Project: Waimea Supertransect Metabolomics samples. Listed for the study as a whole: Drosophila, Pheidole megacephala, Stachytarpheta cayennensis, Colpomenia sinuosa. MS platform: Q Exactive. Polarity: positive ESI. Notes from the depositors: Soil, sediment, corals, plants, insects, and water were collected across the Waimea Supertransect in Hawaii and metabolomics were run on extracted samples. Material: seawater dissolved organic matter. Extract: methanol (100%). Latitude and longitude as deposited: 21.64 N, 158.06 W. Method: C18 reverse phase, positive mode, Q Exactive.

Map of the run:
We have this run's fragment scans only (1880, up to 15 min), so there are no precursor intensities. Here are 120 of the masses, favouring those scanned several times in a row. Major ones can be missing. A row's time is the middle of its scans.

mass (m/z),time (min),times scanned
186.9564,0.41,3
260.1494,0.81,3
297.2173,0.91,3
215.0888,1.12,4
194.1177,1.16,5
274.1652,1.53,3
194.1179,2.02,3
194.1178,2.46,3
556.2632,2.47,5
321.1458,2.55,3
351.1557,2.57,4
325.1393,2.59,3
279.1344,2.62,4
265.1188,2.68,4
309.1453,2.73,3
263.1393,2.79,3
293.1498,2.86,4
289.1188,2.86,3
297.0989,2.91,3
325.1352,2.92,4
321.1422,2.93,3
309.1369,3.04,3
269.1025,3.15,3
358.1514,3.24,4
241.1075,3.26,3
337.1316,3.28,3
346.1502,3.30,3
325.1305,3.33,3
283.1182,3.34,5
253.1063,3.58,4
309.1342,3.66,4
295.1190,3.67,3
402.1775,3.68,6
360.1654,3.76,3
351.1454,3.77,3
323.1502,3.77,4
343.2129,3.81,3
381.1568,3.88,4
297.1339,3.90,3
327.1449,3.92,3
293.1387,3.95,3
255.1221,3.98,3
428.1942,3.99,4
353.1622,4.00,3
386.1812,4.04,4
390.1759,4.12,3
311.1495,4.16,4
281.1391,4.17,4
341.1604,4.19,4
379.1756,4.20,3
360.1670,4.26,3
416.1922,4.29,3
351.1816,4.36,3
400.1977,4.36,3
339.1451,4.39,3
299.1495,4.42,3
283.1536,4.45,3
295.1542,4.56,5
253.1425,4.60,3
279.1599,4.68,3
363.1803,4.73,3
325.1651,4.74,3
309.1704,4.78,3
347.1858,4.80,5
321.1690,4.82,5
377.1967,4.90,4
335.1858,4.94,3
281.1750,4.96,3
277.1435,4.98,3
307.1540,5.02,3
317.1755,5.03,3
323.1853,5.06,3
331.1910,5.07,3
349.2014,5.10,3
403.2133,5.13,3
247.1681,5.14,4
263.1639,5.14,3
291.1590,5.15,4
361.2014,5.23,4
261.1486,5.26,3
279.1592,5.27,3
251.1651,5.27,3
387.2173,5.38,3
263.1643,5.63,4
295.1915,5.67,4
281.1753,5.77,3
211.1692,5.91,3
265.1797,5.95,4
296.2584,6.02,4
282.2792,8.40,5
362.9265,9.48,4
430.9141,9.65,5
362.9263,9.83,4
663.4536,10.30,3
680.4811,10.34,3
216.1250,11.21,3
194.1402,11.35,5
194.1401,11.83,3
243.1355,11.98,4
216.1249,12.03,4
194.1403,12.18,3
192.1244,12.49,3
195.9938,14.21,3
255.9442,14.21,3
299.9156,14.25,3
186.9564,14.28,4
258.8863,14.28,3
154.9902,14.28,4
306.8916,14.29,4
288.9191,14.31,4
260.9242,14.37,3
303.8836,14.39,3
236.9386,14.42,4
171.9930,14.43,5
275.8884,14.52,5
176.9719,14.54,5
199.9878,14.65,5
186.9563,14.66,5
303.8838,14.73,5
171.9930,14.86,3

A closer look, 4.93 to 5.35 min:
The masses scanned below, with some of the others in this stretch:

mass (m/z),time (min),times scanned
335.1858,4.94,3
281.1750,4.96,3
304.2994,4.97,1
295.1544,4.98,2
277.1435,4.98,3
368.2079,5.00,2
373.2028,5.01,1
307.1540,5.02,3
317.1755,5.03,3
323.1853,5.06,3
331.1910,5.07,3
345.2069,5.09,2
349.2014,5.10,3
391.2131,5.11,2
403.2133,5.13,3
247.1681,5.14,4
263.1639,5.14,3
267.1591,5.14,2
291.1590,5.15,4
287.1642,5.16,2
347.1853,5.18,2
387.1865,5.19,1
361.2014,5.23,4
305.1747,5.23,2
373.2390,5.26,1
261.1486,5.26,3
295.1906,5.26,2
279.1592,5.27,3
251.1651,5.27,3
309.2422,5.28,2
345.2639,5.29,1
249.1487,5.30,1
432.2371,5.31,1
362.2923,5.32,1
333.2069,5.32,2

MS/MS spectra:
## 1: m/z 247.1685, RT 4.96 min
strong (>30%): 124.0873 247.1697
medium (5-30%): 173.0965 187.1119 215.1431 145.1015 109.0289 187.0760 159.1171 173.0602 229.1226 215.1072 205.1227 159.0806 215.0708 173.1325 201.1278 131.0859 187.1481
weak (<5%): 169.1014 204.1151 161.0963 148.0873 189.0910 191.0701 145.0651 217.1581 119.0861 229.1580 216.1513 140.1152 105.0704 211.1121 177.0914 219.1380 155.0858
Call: Losses from the precursor: CH4O to 215.1431. Composition C16H23O2+; not identified further.

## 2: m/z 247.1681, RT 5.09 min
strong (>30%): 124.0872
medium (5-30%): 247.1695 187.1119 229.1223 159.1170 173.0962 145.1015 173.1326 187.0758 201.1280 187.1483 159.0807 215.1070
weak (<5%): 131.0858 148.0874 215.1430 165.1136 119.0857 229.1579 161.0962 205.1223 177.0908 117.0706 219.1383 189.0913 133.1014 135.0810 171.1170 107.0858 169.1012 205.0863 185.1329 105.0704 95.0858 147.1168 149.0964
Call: Ion formula probably C16H23O2+. A better scan would help confirm this.

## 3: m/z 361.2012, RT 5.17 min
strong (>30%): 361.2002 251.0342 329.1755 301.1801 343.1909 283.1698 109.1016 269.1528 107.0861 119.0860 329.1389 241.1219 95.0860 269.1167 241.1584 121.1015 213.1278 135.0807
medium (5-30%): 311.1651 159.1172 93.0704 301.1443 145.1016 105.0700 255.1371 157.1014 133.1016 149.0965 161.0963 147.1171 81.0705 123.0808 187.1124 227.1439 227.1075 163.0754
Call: Losses from the precursor: H2O to 343.1909, CH4O to 329.1755, C2H4O2 to 301.1801. Composition C21H29O5+; not identified further. Estimated probability 0.99.

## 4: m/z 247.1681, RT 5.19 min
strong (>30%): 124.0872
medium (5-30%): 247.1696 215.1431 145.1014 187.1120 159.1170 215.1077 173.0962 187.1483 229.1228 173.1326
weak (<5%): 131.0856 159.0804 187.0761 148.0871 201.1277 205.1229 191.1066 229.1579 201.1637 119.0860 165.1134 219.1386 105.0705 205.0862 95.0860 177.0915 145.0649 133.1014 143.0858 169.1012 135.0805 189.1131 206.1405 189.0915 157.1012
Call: Losses from the precursor: CH4O to 215.1431. Composition C16H23O2+; not identified further.

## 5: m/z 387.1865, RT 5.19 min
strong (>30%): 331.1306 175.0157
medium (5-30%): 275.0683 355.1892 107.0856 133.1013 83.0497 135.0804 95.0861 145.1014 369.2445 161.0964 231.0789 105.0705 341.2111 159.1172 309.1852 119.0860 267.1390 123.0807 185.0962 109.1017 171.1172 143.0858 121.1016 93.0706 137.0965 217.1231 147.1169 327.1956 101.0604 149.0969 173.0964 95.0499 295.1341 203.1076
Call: Low-mass fragments fit 145.1014 C11H13+, 133.1013 C10H13+, 107.0856 C8H11+, 95.0861 C7H11+, 83.0497 C5H7O+. No formula scored well. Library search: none.

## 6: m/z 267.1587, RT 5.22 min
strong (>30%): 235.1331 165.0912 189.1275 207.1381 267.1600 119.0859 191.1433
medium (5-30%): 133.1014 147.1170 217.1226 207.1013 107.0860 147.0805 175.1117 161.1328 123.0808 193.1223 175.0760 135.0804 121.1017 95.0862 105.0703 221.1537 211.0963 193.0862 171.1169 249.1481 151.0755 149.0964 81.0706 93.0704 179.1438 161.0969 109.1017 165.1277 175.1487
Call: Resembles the [M+H]+ spectrum of Methyl jasmonate (CCC=CCC1C(=O)CCC1CC(=O)OC, m/z 225.1485); the precursor differs by +C2H2O. Ion C15H23O4+, neutral C15H22O4. Treat the relationship as a lead only.

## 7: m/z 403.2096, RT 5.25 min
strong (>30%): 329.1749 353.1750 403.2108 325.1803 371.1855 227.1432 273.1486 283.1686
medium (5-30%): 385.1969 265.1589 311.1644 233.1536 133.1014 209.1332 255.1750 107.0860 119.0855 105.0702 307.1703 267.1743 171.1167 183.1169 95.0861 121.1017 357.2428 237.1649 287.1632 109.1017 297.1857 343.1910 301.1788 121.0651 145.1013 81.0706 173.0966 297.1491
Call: Losses from the precursor: CH4O to 371.1855, C2H4O2 to 343.1910. Ion formula probably C23H31O6+. A better scan would help confirm this. Estimated probability 0.80.

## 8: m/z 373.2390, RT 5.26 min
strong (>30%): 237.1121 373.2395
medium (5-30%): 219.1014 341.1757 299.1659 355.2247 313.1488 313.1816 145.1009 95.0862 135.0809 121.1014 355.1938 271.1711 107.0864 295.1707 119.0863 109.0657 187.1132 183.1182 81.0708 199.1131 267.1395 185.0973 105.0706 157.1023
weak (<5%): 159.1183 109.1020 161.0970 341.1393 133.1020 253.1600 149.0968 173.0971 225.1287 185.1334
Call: Ion formula probably C23H33O4+. Estimated probability 0.78.

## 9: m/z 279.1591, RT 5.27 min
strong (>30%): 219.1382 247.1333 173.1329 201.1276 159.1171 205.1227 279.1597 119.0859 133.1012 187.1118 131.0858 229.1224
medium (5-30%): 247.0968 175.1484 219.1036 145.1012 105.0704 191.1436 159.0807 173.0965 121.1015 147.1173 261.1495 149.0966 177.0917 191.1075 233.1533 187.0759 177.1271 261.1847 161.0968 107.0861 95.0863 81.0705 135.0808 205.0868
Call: Level 3: related to the [M+H]+ ion of a known compound, CC(C(=O)O)=C1CCC2(C)CCC(=O)C(C)C2C1=O, with +CH2 (+14.0157 Da). Ion C16H23O4+, neutral C16H22O4. The formula is firmer than the structure.

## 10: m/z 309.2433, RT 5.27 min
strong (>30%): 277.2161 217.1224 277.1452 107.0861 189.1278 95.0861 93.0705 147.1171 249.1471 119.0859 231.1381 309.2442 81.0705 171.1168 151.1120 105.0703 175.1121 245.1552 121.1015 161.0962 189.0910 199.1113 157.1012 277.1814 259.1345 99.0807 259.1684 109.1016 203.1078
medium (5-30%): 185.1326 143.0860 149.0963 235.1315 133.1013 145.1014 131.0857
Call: Ion formula probably C19H33O3+. Estimated probability 0.80.

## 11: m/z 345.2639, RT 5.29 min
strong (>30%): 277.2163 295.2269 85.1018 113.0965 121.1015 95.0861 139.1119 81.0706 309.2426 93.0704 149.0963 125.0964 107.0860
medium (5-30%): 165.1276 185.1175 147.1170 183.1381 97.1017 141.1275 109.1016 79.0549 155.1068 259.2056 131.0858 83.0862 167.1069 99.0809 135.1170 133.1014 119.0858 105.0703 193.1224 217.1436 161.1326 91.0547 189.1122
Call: Losses from the precursor: 2 H2O to 309.2426. Tentatively the lipid FA 18:1;O3 methyl ester (C19H36O5, [M+H]+). Estimated probability 0.54.

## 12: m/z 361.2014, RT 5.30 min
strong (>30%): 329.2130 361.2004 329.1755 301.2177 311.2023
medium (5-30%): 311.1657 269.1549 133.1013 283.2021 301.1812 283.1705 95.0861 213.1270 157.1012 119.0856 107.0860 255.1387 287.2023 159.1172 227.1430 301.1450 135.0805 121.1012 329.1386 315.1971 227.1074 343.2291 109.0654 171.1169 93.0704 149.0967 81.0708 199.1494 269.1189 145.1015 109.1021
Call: Losses from the precursor: CH4O to 329.1755, CH2O2 to 315.1971, C2H4O2 to 301.1812, C2H2O3 to 287.2023. Assigned product ions: 329.1755 C20H25O4+, 311.1657 C20H23O3+. Composition C21H29O5+; not identified further. Estimated probability 0.99.

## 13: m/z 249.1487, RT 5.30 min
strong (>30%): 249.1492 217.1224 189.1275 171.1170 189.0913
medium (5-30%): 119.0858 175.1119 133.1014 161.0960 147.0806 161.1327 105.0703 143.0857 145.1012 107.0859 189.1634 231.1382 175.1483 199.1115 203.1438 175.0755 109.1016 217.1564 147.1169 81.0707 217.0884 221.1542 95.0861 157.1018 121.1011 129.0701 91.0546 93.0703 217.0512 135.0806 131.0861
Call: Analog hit: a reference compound | CC1C(=O)OC2C1CCC1(C)C(=O)C(=O)C(O)C(C)C21 | [M+H]+ | delta -31.9898 | -O2. So [M+H]+ of C15H20O3. The scaffold is a hypothesis.

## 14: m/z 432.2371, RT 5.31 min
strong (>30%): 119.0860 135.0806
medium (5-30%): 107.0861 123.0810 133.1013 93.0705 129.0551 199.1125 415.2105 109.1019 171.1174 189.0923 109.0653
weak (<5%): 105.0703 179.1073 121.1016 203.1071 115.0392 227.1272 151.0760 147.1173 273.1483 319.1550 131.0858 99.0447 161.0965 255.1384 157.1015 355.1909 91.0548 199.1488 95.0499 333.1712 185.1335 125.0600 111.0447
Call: Composition C24H34NO6+; not identified further. Estimated probability 0.90.

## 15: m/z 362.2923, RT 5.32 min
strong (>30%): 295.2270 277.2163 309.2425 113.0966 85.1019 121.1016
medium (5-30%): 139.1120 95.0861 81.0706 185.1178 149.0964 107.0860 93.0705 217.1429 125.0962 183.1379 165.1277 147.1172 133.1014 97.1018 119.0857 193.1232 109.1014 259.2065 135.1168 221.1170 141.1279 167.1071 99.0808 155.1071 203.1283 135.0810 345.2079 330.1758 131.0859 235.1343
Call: Appears at about the same time as scan 11, and the two masses fit one molecule, C19H36O5, as [M+H]+ there and [M+NH4]+ here. Fragments: 309.2425 C19H33O3+, 295.2270 C18H31O3+, 277.2163 C18H29O2+, 121.1016 C9H13+, 113.0966 C7H13O+, 85.1019 C6H13+. Tentatively the lipid FA 18:1;O3 methyl ester (C19H36O5, [M+NH4]+). Estimated probability 0.56.

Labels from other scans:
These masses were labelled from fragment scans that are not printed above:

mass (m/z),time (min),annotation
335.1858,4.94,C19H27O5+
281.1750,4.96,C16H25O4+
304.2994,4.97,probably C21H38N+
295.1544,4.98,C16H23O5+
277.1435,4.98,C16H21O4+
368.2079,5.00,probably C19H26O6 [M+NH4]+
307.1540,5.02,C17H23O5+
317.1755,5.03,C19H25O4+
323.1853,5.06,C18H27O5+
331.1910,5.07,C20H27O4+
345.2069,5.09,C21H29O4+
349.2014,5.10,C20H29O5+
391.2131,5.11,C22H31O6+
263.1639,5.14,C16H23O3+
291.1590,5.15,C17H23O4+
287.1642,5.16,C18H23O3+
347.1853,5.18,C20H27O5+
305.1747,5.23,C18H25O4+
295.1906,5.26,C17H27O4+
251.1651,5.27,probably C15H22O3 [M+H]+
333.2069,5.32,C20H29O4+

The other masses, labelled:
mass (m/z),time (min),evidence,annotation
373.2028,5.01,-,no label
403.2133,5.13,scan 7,tentatively C23H31O6+
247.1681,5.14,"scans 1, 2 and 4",probably C16H23O2+
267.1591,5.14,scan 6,probably C15H22O4 [M+H]+
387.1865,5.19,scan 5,no label
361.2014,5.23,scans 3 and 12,C21H29O5+
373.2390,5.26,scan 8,tentatively C23H33O4+
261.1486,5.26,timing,probably [M+H-H2O]+ of the molecule that gives 279.1592 (C16H22O4)
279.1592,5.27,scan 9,probably C16H22O4 [M+H]+
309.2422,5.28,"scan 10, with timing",probably [M+H-2H2O]+ of the molecule that gives 345.2639 (tentatively FA 18:1;O3 methyl ester)
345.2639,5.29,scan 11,"tentatively FA 18:1;O3 methyl ester, C19H36O5 [M+H]+"
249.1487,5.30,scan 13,probably C15H20O3 [M+H]+
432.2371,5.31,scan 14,C24H34NO6+
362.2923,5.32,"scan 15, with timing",probably [M+NH4]+ of the molecule that gives 345.2639 (tentatively FA 18:1;O3 methyl ester)

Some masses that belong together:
- At 5.27 min, 2 masses probably come from one molecule, C16H22O4: 279.1592 [M+H]+ and 261.1486 [M+H-H2O]+.
- At 5.29 min, 3 masses probably come from one molecule, tentatively FA 18:1;O3 methyl ester (C19H36O5): 345.2639 [M+H]+, 362.2923 [M+NH4]+ and 309.2422 [M+H-2H2O]+.